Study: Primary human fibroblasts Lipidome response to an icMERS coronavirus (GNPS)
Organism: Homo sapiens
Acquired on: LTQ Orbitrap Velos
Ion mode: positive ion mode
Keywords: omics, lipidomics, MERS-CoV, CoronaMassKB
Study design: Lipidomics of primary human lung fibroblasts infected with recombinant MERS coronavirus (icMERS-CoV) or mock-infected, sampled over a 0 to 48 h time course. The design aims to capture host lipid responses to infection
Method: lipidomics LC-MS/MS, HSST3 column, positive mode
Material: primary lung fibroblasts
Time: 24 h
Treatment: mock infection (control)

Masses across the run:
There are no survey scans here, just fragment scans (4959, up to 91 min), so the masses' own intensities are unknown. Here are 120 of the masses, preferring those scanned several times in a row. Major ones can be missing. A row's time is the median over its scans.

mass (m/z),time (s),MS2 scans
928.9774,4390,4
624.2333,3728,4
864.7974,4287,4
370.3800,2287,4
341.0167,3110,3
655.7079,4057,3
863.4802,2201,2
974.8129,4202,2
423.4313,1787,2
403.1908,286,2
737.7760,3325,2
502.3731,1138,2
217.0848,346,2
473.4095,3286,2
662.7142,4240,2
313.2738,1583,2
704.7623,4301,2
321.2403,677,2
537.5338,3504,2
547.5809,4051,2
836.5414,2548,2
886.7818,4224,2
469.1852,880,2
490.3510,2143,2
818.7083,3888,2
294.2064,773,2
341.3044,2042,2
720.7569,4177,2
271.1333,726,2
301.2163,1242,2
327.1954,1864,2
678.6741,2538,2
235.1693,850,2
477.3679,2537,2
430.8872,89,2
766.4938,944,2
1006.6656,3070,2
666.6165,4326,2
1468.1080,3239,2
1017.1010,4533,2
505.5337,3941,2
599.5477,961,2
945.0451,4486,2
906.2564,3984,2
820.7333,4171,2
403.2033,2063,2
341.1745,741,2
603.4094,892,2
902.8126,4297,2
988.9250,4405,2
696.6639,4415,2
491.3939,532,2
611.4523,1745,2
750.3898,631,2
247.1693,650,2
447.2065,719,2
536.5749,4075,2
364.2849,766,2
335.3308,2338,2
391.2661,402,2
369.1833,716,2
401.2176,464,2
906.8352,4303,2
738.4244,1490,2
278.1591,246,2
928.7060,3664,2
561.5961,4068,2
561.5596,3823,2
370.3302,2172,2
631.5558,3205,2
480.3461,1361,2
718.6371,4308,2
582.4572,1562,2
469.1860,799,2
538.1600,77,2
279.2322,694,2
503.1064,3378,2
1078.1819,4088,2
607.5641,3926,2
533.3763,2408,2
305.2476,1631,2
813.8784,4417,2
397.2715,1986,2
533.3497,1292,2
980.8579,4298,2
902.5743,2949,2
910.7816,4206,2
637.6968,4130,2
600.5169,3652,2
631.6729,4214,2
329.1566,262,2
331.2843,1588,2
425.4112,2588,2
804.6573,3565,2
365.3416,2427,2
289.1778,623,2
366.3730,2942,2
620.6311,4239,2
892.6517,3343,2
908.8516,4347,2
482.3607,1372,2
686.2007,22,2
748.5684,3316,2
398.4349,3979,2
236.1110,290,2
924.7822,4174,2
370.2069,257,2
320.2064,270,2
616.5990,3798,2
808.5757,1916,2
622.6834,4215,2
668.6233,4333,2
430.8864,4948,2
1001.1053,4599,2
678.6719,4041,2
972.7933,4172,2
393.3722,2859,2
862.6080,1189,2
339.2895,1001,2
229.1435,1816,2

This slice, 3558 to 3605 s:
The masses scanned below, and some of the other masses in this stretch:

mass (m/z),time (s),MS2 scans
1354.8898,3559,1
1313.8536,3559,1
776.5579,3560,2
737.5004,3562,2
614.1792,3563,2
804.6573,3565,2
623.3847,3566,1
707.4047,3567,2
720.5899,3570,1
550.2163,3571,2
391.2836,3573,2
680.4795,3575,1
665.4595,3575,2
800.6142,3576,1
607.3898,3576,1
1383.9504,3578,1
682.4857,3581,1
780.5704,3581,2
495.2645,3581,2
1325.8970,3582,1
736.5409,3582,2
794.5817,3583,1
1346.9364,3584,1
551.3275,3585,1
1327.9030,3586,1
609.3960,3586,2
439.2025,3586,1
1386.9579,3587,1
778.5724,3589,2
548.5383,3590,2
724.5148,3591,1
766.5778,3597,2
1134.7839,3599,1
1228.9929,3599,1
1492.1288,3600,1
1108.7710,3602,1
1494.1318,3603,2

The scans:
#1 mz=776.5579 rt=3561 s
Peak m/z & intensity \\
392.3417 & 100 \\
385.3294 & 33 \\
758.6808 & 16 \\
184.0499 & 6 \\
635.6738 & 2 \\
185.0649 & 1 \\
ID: Composition C45H79NO7P+; not identified further. A better scan would help confirm this. Confidence 0.97.
Annotated peaks: 385.3294 = C23H45O4+

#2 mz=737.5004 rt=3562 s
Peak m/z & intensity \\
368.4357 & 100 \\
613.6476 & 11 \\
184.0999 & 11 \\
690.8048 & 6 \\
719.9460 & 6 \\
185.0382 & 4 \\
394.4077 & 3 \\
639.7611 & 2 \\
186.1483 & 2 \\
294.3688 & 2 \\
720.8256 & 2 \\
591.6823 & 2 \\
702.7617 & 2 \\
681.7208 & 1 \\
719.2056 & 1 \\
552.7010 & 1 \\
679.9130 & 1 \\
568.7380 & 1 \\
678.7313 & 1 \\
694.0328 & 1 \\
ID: Best ion formula, uncertain: C40H75NaO8P+. Another ion of the same compound would help confirm this. Much of the strong signal is not assigned to this ion.

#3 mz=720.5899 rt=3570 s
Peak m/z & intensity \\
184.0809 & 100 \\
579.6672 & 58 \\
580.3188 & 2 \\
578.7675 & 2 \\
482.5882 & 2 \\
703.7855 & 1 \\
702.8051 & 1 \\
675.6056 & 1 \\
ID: Best ion formula, uncertain: C40H83NO7P+.

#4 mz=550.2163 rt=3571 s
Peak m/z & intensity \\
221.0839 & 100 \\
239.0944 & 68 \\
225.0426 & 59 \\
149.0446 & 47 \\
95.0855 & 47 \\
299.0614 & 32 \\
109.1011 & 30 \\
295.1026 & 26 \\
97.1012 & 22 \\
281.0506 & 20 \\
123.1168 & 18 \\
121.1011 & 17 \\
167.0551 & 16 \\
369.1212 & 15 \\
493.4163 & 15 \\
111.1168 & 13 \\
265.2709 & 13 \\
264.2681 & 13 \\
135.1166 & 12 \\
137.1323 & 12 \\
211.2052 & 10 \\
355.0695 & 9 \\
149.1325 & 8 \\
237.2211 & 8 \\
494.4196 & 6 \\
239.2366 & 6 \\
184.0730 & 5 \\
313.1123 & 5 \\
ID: Small ions: 149.1325 C11H17+, 111.1168 C8H15+, 97.1012 C7H13+, 95.0855 C7H11+.

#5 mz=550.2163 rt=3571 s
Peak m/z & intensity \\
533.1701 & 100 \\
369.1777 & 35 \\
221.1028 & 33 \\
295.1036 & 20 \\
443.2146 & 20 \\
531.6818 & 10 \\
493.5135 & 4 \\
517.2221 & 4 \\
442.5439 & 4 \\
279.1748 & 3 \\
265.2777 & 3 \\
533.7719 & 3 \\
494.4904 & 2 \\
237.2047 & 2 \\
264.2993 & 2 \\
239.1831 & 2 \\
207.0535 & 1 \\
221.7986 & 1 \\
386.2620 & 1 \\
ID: Reads as siloxane background ion. A better scan would help confirm this. Confidence 0.93.

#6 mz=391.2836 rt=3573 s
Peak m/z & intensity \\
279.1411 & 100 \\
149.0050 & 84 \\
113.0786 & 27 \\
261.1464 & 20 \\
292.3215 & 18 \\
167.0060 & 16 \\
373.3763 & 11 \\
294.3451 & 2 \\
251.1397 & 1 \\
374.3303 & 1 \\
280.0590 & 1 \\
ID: Best ion formula, uncertain: C24H39O4+. A better scan would help confirm this. Much of the strong signal is not assigned to this ion.

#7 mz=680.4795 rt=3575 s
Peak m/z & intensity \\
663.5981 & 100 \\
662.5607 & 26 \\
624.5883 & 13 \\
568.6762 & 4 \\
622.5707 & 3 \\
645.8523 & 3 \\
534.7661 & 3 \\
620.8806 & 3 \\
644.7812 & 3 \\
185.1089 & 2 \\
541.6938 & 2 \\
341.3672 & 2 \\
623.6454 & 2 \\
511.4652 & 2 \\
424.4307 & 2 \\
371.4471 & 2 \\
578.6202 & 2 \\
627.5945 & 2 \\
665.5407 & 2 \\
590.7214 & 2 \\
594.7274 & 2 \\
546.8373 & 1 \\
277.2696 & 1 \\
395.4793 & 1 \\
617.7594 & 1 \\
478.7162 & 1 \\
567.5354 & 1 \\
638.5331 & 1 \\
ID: Best ion formula, uncertain: C42H67NO4P+. Another ion of the same compound would help confirm this. Much of the strong signal is not assigned to this ion.

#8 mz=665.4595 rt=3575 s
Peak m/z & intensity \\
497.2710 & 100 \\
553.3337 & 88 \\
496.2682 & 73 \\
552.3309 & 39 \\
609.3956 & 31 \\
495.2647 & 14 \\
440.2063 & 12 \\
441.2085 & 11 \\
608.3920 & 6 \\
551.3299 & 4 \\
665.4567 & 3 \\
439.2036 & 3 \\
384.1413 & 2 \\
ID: Best ion formula, uncertain: C42H64O4P+. The selected precursor is its M+2 isotope peak.

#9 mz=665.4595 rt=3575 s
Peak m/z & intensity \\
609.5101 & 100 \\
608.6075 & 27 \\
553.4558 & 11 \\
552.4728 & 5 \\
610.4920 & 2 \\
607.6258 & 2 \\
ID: Composition C42H64O4P+; not identified further. The selected precursor is its M+2 isotope peak.

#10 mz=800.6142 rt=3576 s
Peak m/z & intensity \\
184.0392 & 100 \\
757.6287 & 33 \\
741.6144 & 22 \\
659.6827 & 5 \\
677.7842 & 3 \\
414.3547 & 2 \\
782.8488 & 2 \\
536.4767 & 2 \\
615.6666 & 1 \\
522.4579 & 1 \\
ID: Best ion formula, uncertain: C45H87NO8P+. Confidence 0.87.
Annotated peaks: 741.6144 = C44H86O6P+ loss of CHNO2; 184.0392 = C11H6NO2+

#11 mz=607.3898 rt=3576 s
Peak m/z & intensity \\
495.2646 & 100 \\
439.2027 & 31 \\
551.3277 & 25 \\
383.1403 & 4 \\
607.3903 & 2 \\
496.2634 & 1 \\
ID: Likely formula C38H55O4P ([M+H]+, ion C38H56O4P+). Confidence 0.88.
Annotated peaks: 607.3903 = C38H56O4P+ (precursor); 551.3277 = C34H48O4P+ loss of C4H8; 495.2646 = C30H40O4P+; 439.2027 = C26H32O4P+
Possible structures for C38H55O4P [M+H]+ (probability): CC(C)(C)c1ccc(OP(=O)(Oc2ccc(C(C)(C)C)cc2C(C)(C)C)Oc2ccc(C(C)(C)C)cc2C(C)(C)C)cc1 (in silico) 0.16; (2-tert-butylphenyl) bis(2,4-ditert-butylphenyl) phosphate, CC(C)(C)c1ccc(OP(=O)(Oc2ccccc2C(C)(C)C)Oc2ccc(C(C)(C)C)cc2C(C)(C)C)c(C(C)(C)C)c1 0.04; something else 0.80

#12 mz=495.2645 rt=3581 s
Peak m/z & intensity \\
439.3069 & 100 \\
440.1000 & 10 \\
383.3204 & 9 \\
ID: Composition C30H40O4P+; not identified further. A better scan would help confirm this. Much of the strong signal is not assigned to this ion.

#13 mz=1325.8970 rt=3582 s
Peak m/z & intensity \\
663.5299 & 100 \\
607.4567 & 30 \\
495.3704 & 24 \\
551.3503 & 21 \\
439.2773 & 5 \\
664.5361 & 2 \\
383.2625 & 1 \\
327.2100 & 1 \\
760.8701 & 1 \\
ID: Best ion formula, uncertain: C84H127O8P2+. Another ion of the same compound would help confirm this. Much of the strong signal is not assigned to this ion.

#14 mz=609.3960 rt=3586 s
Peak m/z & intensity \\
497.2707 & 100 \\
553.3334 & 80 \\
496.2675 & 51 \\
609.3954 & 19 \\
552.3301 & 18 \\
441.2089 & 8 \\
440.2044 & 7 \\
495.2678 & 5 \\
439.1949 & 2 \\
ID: Best ion formula, uncertain: C38H56O4P+. The selected precursor is its M+2 isotope peak.

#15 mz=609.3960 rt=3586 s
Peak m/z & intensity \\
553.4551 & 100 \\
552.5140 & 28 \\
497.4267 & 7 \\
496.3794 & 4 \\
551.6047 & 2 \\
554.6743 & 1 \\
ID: Best ion formula, uncertain: C38H56O4P+. The selected precursor is its M+2 isotope peak.

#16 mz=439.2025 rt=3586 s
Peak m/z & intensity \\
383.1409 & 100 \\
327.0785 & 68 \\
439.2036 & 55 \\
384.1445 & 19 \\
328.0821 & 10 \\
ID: Likely formula C26H31O4P ([M+H]+, ion C26H32O4P+). Confidence 0.78.
Annotated peaks: 439.2036 = C26H32O4P+ (precursor); 383.1409 = C22H24O4P+ loss of C4H8; 327.0785 = C18H16O4P+

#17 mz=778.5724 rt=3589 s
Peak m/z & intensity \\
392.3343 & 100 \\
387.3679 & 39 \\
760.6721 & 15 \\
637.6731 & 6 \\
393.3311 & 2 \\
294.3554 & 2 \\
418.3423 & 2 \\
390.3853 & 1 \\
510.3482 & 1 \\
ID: Composition C45H81NO7P+; not identified further. A better scan would help confirm this.

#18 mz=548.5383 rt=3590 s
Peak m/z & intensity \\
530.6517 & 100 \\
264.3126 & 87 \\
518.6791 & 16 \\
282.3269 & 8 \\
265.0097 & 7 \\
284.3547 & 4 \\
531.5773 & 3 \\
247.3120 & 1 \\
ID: Composition C36H70NO2+; not identified further. A better scan would help confirm this. Much of the strong signal is not assigned to this ion.

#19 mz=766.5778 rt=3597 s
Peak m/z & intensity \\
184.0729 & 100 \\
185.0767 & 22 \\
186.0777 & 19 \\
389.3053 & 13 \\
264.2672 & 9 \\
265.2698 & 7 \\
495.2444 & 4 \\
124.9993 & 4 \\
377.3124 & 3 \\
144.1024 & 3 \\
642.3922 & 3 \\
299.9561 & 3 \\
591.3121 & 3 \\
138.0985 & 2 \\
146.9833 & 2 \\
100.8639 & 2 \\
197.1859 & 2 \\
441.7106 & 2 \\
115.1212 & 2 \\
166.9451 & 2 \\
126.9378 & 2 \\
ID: Best ion formula, uncertain: C44H81NO7P+. Confidence 0.51.
Annotated peaks: 389.3053 = C25H41O3+; 264.2672 = C18H34N+; 184.0729 = C5H15NO4P+

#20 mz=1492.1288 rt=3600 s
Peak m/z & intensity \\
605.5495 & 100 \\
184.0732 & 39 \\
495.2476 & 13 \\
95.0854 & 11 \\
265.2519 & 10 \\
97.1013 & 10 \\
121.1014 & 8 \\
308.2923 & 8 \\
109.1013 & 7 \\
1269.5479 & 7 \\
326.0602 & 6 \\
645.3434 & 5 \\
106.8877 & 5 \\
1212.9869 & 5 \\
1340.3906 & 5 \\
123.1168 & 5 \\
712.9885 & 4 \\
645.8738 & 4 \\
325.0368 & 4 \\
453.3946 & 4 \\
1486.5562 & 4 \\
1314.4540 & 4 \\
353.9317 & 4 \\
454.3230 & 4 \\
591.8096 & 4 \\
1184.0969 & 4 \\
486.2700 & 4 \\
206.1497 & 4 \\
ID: Small ions: 121.1014 C9H13+, 109.1013 C8H13+, 97.1013 C7H13+.

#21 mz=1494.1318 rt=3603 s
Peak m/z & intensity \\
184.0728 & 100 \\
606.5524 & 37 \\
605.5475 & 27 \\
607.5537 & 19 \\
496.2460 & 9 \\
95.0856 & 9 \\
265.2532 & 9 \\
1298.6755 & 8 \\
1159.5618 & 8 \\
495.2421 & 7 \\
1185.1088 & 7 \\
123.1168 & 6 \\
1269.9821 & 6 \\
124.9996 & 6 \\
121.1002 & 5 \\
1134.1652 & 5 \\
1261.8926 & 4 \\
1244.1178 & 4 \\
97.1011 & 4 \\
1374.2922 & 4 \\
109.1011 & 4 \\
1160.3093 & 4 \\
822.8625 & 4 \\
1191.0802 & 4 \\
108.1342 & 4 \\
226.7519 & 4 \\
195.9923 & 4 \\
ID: Small ions: 123.1168 C9H15+, 95.0856 C7H11+.

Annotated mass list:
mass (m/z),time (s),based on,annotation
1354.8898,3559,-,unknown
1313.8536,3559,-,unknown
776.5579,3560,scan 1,probably C45H79NO7P+
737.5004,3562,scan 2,tentatively C40H75NaO8P+ (the spectrum may be mixed)
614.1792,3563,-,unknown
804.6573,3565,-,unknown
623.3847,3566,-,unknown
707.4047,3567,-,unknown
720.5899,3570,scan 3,tentatively C40H83NO7P+
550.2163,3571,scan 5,probably a siloxane background ion
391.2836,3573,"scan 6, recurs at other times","tentatively C24H39O4+ (the spectrum may be mixed) (perhaps background, or a peak's tail)"
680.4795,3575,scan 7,tentatively C42H67NO4P+ (the spectrum may be mixed)
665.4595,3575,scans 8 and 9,perhaps an isotope peak of C42H64O4P+
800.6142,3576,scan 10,tentatively C45H87NO8P+
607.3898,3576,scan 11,probably C38H55O4P [M+H]+
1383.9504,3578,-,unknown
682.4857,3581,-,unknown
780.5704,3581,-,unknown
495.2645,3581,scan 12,probably C30H40O4P+ (the spectrum may be mixed)
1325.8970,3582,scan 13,tentatively C84H127O8P2+ (the spectrum may be mixed)
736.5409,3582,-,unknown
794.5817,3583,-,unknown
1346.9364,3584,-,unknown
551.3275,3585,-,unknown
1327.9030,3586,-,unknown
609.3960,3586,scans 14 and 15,perhaps an isotope peak of C38H56O4P+
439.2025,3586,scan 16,probably C26H31O4P [M+H]+
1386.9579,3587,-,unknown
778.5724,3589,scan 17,probably C45H81NO7P+
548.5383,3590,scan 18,probably C36H70NO2+ (the spectrum may be mixed)
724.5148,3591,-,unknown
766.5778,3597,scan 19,tentatively C44H81NO7P+
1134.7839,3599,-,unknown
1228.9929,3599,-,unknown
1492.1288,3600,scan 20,unknown
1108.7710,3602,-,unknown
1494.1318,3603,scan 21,unknown